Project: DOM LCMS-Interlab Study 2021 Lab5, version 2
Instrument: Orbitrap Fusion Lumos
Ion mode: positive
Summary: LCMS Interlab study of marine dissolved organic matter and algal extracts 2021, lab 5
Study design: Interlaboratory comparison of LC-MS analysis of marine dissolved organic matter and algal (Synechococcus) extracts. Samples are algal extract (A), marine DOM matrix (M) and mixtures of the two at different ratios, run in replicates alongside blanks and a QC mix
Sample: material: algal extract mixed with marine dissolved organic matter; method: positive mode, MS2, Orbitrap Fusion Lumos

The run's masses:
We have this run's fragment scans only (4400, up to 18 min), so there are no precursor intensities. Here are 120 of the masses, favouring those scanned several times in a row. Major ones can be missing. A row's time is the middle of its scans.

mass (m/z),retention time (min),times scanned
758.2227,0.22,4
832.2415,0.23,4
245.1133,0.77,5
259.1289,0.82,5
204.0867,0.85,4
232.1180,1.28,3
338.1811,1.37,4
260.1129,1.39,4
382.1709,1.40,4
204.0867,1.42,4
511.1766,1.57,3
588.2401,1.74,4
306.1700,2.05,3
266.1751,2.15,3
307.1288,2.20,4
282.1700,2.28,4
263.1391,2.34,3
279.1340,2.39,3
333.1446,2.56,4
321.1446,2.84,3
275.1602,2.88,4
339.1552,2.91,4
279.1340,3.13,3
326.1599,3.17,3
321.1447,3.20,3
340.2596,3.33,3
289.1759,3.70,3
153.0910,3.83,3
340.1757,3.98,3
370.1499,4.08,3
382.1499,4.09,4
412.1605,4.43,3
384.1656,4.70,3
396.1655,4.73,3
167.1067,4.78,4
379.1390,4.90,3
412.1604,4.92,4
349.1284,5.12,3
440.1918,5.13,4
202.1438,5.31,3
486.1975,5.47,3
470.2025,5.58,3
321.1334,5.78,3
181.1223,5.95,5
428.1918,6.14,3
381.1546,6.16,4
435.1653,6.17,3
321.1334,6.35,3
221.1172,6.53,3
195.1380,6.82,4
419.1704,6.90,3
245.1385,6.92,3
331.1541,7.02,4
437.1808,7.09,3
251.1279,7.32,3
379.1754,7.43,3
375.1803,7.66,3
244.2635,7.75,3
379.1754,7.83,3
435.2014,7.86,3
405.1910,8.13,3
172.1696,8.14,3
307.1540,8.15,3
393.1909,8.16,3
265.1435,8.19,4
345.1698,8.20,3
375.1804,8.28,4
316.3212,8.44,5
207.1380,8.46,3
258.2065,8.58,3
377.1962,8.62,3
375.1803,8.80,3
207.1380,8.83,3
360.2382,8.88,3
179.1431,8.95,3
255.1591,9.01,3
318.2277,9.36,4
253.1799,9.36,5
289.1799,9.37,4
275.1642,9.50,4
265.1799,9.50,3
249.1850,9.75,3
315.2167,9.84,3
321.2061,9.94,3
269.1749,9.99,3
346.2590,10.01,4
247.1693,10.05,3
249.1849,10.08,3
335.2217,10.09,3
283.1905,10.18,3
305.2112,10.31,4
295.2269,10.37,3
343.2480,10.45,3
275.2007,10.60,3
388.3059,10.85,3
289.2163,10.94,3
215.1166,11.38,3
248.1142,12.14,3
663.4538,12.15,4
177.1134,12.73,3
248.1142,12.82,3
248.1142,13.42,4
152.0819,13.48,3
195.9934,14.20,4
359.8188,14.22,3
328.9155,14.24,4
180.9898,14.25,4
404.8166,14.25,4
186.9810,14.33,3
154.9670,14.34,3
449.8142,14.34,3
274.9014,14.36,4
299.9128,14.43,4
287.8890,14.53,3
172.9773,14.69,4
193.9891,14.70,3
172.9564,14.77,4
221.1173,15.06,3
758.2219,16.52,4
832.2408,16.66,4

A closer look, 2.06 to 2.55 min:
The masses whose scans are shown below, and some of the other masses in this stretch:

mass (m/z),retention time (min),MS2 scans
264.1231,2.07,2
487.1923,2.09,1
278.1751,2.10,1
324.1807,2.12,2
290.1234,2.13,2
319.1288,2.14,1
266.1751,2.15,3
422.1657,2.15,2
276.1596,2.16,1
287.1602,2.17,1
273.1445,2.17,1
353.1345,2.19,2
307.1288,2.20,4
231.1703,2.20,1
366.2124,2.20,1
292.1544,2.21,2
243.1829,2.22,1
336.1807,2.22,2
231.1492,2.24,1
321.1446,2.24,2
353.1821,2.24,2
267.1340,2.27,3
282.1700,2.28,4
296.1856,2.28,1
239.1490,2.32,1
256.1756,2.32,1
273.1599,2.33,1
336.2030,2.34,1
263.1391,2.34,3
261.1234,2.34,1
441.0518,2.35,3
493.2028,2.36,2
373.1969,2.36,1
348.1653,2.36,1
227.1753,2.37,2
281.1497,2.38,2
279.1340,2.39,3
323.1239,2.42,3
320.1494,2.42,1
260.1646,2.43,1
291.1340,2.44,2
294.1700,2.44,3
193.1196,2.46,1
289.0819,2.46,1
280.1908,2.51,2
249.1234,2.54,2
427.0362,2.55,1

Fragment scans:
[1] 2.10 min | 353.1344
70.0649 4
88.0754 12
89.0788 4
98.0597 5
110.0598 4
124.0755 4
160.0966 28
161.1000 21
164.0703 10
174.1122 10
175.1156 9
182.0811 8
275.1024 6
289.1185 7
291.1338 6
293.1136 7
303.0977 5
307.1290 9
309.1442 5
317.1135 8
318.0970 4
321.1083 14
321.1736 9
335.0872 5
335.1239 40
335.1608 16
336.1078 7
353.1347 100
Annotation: Ion formula probably C16H21N2O7+.
Fragment ions: 70.0649 C4H8N+ | 88.0754 C4H10NO+ | 98.0597 C5H8NO+ | 110.0598 C6H8NO+ | 124.0755 C7H10NO+ | 160.0966 C7H14NO3+ | 164.0703 C9H10NO2+ | 174.1122 C8H16NO3+ | 182.0811 C9H12NO3+ | 275.1024 C14H15N2O4+ | 289.1185 C15H17N2O4+ | 291.1338 C15H19N2O4+ | 303.0977 C15H15N2O5+ | 307.1290 C15H19N2O5+ | 309.1442 C15H21N2O5+ | 317.1135 C16H17N2O5+ | 318.0970 C16H16NO6+ | 321.1083 C15H17N2O6+ | 335.1239 C16H19N2O6+ | 336.1078 C16H18NO7+ | 353.1347 precursor

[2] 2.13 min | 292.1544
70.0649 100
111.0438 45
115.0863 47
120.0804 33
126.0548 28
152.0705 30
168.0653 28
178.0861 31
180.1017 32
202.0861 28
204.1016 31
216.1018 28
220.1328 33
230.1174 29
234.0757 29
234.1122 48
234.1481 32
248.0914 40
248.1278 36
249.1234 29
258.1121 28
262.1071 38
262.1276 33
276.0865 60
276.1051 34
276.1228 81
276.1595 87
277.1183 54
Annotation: Composition C16H22NO4+; not identified further.
Fragment ions: 70.0649 C4H8N+ | 111.0438 C6H7O2+ | 120.0804 C8H10N+ | 126.0548 C6H8NO2+ | 152.0705 C8H10NO2+ | 168.0653 C8H10NO3+ | 178.0861 C10H12NO2+ | 180.1017 C10H14NO2+ | 202.0861 C12H12NO2+ | 204.1016 C12H14NO2+ | 216.1018 C13H14NO2+ | 220.1328 C13H18NO2+ | 230.1174 C14H16NO2+ | 234.0757 C12H12NO4+ | 234.1122 C13H16NO3+ | 234.1481 C14H20NO2+ | 248.0914 C13H14NO4+ | 248.1278 C14H18NO3+ | 258.1121 C15H16NO3+ | 262.1071 C14H16NO4+ | 276.1228 C15H18NO4+

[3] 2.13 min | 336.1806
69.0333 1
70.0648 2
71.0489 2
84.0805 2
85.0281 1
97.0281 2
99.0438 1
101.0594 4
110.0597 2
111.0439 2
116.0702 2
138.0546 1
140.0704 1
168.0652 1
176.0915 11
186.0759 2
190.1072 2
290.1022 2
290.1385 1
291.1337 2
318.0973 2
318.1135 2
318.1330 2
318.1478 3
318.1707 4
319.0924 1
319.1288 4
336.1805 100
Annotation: Ion C18H26NO5+, likely [M+H]+ of C18H25NO5; structure open.
Fragment ions: 69.0333 C4H5O+ | 70.0648 C4H8N+ | 71.0489 C4H7O+ | 84.0805 C5H10N+ | 85.0281 C4H5O2+ | 97.0281 C5H5O2+ | 99.0438 C5H7O2+ | 101.0594 C5H9O2+ | 110.0597 C6H8NO+ | 111.0439 C6H7O2+ | 116.0702 C5H10NO2+ | 138.0546 C7H8NO2+ | 140.0704 C7H10NO2+ | 168.0652 C8H10NO3+ | 176.0915 C7H14NO4+ | 186.0759 C8H12NO4+ | 190.1072 C8H16NO4+ | 290.1385 C16H20NO4+ | 336.1805 precursor

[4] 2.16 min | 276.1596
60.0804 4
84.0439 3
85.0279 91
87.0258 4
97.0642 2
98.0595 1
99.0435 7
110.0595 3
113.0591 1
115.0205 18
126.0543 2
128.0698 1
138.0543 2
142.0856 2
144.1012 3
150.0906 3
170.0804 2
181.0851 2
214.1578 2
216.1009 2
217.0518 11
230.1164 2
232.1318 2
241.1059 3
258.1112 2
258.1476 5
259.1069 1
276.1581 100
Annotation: Ion formula probably C16H22NO3+.
Fragment ions: 60.0804 C3H10N+ | 85.0279 C4H5O2+ | 99.0435 C5H7O2+ | 258.1476 C16H20NO2+ | 276.1581 precursor

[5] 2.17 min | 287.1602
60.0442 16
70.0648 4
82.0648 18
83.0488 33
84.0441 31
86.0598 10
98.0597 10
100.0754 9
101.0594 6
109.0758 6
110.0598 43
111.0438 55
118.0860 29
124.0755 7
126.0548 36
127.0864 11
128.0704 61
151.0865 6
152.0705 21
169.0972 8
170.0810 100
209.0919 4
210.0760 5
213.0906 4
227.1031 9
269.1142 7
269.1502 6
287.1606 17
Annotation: Composition C13H23N2O5+; not identified further.
Fragment ions: 60.0442 C2H6NO+ | 70.0648 C4H8N+ | 82.0648 C5H8N+ | 83.0488 C5H7O+ | 84.0441 C4H6NO+ | 86.0598 C4H8NO+ | 98.0597 C5H8NO+ | 100.0754 C5H10NO+ | 101.0594 C5H9O2+ | 109.0758 C6H9N2+ | 110.0598 C6H8NO+ | 111.0438 C6H7O2+ | 118.0860 C5H12NO2+ | 124.0755 C7H10NO+ | 126.0548 C6H8NO2+ | 127.0864 C6H11N2O+ | 128.0704 C6H10NO2+ | 151.0865 C8H11N2O+ | 152.0705 C8H10NO2+ | 169.0972 C8H13N2O2+ | 170.0810 C8H12NO3+ | 209.0919 C10H13N2O3+ | 210.0760 C10H12NO4+ | 227.1031 C10H15N2O4+ | 287.1606 precursor

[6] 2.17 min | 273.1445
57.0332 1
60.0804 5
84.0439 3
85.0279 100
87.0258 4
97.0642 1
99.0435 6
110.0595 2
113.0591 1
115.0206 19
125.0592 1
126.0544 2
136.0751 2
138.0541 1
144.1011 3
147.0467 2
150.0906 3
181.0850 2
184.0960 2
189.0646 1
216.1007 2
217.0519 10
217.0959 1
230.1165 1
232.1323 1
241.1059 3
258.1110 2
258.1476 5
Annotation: Ion formula probably C12H21N2O5+. This ion alone may not settle the call.
Fragment ions: 60.0804 C3H10N+ | 85.0279 C4H5O2+ | 99.0435 C5H7O2+

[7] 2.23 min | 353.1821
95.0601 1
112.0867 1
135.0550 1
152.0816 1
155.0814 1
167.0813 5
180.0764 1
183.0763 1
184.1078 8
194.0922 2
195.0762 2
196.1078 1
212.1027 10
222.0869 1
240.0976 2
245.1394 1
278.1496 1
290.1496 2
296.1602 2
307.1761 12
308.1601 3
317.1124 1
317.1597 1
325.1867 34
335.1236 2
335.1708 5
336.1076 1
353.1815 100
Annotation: Composition C16H25N4O5+; not identified further.
Fragment ions: 167.0813 C8H11N2O2+ | 184.1078 C8H14N3O2+ | 194.0922 C9H12N3O2+ | 195.0762 C9H11N2O3+ | 212.1027 C9H14N3O3+ | 240.0976 C10H14N3O4+ | 278.1496 C14H20N3O3+ | 290.1496 C15H20N3O3+ | 296.1602 C14H22N3O4+ | 307.1761 C15H23N4O3+ | 308.1601 C15H22N3O4+ | 325.1867 C15H25N4O4+ | 335.1708 C16H23N4O4+ | 353.1815 precursor

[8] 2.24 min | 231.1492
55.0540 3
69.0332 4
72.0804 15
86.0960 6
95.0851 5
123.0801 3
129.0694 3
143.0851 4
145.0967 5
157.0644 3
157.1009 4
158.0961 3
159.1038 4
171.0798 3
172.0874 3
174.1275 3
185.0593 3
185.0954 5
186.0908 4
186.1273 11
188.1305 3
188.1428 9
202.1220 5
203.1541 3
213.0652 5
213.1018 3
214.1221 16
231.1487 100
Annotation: Composition C14H19N2O+; not identified further.
Fragment ions: 55.0540 C4H7+ | 69.0332 C4H5O+ | 72.0804 C4H10N+ | 86.0960 C5H12N+ | 95.0851 C7H11+ | 123.0801 C8H11O+ | 129.0694 C10H9+ | 143.0851 C11H11+ | 157.0644 C11H9O+ | 157.1009 C12H13+ | 158.0961 C11H12N+ | 159.1038 C11H13N+• | 171.0798 C12H11O+ | 172.0874 C12H12O+• | 174.1275 C12H16N+ | 185.0954 C13H13O+ | 186.0908 C12H12NO+ | 186.1273 C13H16N+ | 188.1428 C13H18N+ | 202.1220 C13H16NO+ | 203.1541 C13H19N2+ | 214.1221 C14H16NO+ | 231.1487 precursor

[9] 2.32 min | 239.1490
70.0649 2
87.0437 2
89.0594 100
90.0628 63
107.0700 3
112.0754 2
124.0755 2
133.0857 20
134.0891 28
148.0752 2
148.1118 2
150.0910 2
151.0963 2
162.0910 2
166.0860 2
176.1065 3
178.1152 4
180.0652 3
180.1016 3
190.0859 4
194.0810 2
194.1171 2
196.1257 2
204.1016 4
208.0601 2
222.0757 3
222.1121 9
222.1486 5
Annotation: Ion C10H23O6+, likely [M+H]+ of C10H22O6; structure open.
Ranked candidates for C10H22O6 [M+H]+: pentaethylene glycol, OCCOCCOCCOCCOCCO, p=21% | not listed, p=79%
Fragment ions: 89.0594 C4H9O2+ | 133.0857 C6H13O3+

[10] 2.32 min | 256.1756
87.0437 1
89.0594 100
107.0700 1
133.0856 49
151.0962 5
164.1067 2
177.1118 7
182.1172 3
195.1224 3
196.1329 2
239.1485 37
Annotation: Elutes with scan 9, and together they fit one molecule, C10H22O6, as [M+H]+ there and [M+NH4]+ here. pentaethylene glycol, OCCOCCOCCOCCOCCO; C10H22O6, [M+NH4]+. No standard was run.
Ranked candidates for C10H22O6 [M+NH4]+: pentaethylene glycol, OCCOCCOCCOCCOCCO, p=91% | not listed, p=9%
Fragment ions: 89.0594 C4H9O2+ from *CCOCCO | 133.0856 C6H13O3+ from *CCOCCOCCO | 151.0962 C6H15O4+ from *OCCOCCOCCO | 177.1118 C8H17O4+ from *CCOCCOCCOCCO | 239.1485 C10H23O6+

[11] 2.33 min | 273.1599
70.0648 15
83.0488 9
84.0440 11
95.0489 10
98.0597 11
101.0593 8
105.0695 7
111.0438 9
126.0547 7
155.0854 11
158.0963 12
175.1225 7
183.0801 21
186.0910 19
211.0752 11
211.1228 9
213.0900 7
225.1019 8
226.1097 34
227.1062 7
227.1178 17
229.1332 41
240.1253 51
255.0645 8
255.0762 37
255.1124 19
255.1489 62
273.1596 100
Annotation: Ion formula probably C16H21N2O2+.
Fragment ions: 70.0648 C4H8N+ | 83.0488 C5H7O+ | 84.0440 C4H6NO+ | 95.0489 C6H7O+ | 98.0597 C5H8NO+ | 101.0593 C5H9O2+ | 105.0695 C8H9+ | 111.0438 C6H7O2+ | 126.0547 C6H8NO2+ | 155.0854 C12H11+ | 158.0963 C11H12N+ | 175.1225 C11H15N2+ | 183.0801 C13H11O+ | 186.0910 C12H12NO+ | 211.1228 C14H15N2+ | 213.0900 C14H13O2+ | 225.1019 C14H13N2O+ | 226.1097 C14H14N2O+• | 227.1062 C15H15O2+ | 227.1178 C14H15N2O+ | 229.1332 C14H17N2O+ | 240.1253 C15H16N2O+• | 255.1489 C16H19N2O+ | 273.1596 precursor

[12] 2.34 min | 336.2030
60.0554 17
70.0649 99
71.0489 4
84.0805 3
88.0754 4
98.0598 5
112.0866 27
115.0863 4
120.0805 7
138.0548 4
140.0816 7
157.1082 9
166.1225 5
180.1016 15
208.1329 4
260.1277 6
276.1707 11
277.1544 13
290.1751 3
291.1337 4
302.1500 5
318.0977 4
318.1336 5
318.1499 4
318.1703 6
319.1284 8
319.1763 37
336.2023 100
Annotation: Ion C16H26N5O3+, likely [M+H]+ of C16H25N5O3; structure open.
Fragment ions: 70.0649 C4H8N+ | 88.0754 C4H10NO+ | 98.0598 C5H8NO+ | 112.0866 C5H10N3+ | 120.0805 C8H10N+ | 140.0816 C6H10N3O+ | 157.1082 C6H13N4O+ | 166.1225 C10H16NO+ | 180.1016 C10H14NO2+ | 208.1329 C12H18NO2+ | 276.1707 C15H22N3O2+ | 277.1544 C15H21N2O3+ | 319.1763 C16H23N4O3+ | 336.2023 precursor

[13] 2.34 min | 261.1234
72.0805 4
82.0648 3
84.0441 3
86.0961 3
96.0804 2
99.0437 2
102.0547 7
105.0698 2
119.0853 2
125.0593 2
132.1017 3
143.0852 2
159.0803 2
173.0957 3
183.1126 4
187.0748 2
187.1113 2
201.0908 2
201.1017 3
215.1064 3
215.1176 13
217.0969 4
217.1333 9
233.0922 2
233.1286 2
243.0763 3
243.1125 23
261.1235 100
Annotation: Composition C14H17N2O3+; not identified further.
Fragment ions: 72.0805 C4H10N+ | 82.0648 C5H8N+ | 84.0441 C4H6NO+ | 86.0961 C5H12N+ | 96.0804 C6H10N+ | 99.0437 C5H7O2+ | 102.0547 C4H8NO2+ | 105.0698 C8H9+ | 119.0853 C9H11+ | 125.0593 C7H9O2+ | 143.0852 C11H11+ | 159.0803 C11H11O+ | 173.0957 C12H13O+ | 187.0748 C12H11O2+ | 187.1113 C13H15O+ | 201.0908 C13H13O2+ | 201.1017 C12H13N2O+ | 215.1176 C13H15N2O+ | 217.0969 C12H13N2O2+ | 217.1333 C13H17N2O+ | 233.0922 C12H13N2O3+ | 233.1286 C13H17N2O2+ | 243.1125 C14H15N2O2+ | 261.1235 precursor

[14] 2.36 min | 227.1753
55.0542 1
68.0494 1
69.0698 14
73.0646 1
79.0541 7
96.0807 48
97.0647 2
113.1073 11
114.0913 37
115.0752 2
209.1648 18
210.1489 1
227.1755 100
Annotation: Composition C12H23N2O2+; not identified further.
Fragment ions: 69.0698 C5H9+ | 79.0541 C6H7+ | 96.0807 C6H10N+ | 97.0647 C6H9O+ | 113.1073 C6H13N2+ | 114.0913 C6H12NO+ | 115.0752 C6H11O2+ | 209.1648 C12H21N2O+ | 227.1755 precursor

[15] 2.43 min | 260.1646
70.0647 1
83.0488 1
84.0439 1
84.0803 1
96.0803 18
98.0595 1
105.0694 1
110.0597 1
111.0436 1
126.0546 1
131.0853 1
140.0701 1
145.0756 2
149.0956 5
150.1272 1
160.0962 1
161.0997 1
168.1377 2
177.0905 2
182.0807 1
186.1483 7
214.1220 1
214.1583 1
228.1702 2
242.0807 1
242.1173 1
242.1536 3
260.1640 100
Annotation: Composition C16H22NO2+; not identified further.
Fragment ions: 70.0647 C4H8N+ | 83.0488 C5H7O+ | 84.0439 C4H6NO+ | 84.0803 C5H10N+ | 96.0803 C6H10N+ | 98.0595 C5H8NO+ | 105.0694 C8H9+ | 110.0597 C6H8NO+ | 111.0436 C6H7O2+ | 126.0546 C6H8NO2+ | 131.0853 C10H11+ | 140.0701 C7H10NO2+ | 149.0956 C10H13O+ | 150.1272 C10H16N+ | 168.1377 C10H18NO+ | 177.0905 C11H13O2+ | 214.1220 C14H16NO+ | 214.1583 C15H20N+ | 242.1536 C16H20NO+ | 260.1640 precursor

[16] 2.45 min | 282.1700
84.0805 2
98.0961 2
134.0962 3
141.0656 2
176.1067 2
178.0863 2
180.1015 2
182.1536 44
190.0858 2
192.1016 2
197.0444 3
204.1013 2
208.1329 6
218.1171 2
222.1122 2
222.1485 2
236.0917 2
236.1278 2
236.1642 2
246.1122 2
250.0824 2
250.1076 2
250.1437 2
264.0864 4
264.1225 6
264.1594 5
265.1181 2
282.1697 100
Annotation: Composition C15H24NO4+; not identified further.
Fragment ions: 134.0962 C9H12N+ | 182.1536 C11H20NO+ | 208.1329 C12H18NO2+ | 222.1122 C12H16NO3+ | 222.1485 C13H20NO2+ | 236.1278 C13H18NO3+ | 264.1594 C15H22NO3+ | 282.1697 precursor

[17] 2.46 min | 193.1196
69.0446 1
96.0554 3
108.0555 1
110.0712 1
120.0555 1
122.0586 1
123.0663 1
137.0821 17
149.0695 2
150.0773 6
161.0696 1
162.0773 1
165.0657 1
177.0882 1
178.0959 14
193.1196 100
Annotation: Ion C8H13N6+, likely [M+H]+ of C8H12N6; structure open. Class: Imidazopyrimidines.
Fragment ions: 96.0554 C4H6N3+ | 108.0555 C5H6N3+ | 110.0712 C5H8N3+ | 123.0663 C5H7N4+ | 137.0821 C6H9N4+ | 149.0695 C6H7N5+• | 150.0773 C6H8N5+ | 162.0773 C7H8N5+ | 178.0959 C7H10N6+• | 193.1196 precursor

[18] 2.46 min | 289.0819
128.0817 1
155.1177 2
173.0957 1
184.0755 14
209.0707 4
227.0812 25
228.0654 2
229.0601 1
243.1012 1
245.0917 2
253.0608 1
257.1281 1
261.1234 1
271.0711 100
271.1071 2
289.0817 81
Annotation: Ion formula probably C14H13N2O5+. May be an in-source fragment.
Fragment ions: 184.0755 C12H10NO+ | 227.0812 C13H11N2O2+ | 271.0711 C14H11N2O4+ | 289.0817 precursor

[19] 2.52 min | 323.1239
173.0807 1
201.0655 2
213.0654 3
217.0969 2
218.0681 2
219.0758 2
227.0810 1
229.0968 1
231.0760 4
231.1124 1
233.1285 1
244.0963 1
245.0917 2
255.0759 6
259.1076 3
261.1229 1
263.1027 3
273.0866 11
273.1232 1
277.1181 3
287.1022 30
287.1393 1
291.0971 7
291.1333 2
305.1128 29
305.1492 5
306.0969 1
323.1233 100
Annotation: Ion C15H19N2O6+, likely [M+H]+ of C15H18N2O6; structure open.
Fragment ions: 173.0807 C8H13O4+ | 201.0655 C11H9N2O2+ | 213.0654 C12H9N2O2+ | 217.0969 C12H13N2O2+ | 219.0758 C11H11N2O3+ | 227.0810 C13H11N2O2+ | 231.0760 C12H11N2O3+ | 244.0963 C14H14NO3+ | 245.0917 C13H13N2O3+ | 255.0759 C14H11N2O3+ | 259.1076 C14H15N2O3+ | 263.1027 C13H15N2O4+ | 273.0866 C14H13N2O4+ | 277.1181 C14H17N2O4+ | 287.1022 C15H15N2O4+ | 291.0971 C14H15N2O5+ | 305.1128 C15H17N2O5+ | 323.1233 precursor

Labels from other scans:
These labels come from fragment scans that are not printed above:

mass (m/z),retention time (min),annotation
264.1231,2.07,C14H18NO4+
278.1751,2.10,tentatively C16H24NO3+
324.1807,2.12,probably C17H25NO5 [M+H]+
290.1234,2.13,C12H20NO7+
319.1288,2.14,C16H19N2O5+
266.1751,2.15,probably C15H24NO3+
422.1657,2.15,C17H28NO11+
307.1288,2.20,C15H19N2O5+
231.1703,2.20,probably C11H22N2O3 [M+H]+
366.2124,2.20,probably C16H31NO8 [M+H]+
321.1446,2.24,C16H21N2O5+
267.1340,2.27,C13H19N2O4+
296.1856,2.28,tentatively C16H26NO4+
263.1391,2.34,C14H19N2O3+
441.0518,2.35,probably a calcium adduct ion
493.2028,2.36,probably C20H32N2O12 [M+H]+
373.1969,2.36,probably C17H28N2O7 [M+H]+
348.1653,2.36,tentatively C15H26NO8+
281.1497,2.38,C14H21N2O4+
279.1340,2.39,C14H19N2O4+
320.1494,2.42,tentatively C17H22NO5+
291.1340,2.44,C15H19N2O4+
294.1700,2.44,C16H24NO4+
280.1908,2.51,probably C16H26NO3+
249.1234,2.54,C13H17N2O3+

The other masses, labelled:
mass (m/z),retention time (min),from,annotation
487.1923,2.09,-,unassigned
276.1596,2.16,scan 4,tentatively C16H22NO3+
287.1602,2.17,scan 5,C13H23N2O5+
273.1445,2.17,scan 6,tentatively C12H21N2O5+
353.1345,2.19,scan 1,tentatively C16H21N2O7+
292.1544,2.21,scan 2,C16H22NO4+
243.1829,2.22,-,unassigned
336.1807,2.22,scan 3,probably C18H25NO5 [M+H]+
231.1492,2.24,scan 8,C14H19N2O+
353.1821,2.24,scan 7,C16H25N4O5+
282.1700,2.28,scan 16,C15H24NO4+
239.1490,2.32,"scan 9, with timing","probably [M+H]+ of the molecule that gives 256.1756 (pentaethylene glycol), usually a lab contaminant"
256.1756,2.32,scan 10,"pentaethylene glycol, C10H22O6 [M+NH4]+, usually a lab contaminant"
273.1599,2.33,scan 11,tentatively C16H21N2O2+
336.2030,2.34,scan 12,probably C16H25N5O3 [M+H]+
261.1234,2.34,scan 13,C14H17N2O3+
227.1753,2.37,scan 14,C12H23N2O2+
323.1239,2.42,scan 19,probably C15H18N2O6 [M+H]+
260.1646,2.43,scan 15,C16H22NO2+
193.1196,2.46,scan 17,probably C8H12N6 [M+H]+
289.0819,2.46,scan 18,tentatively C14H13N2O5+
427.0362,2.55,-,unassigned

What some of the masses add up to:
- At 2.32 min, 2 masses probably come from one molecule, pentaethylene glycol (C10H22O6), usually a lab contaminant: 256.1756 [M+NH4]+ and 239.1490 [M+H]+.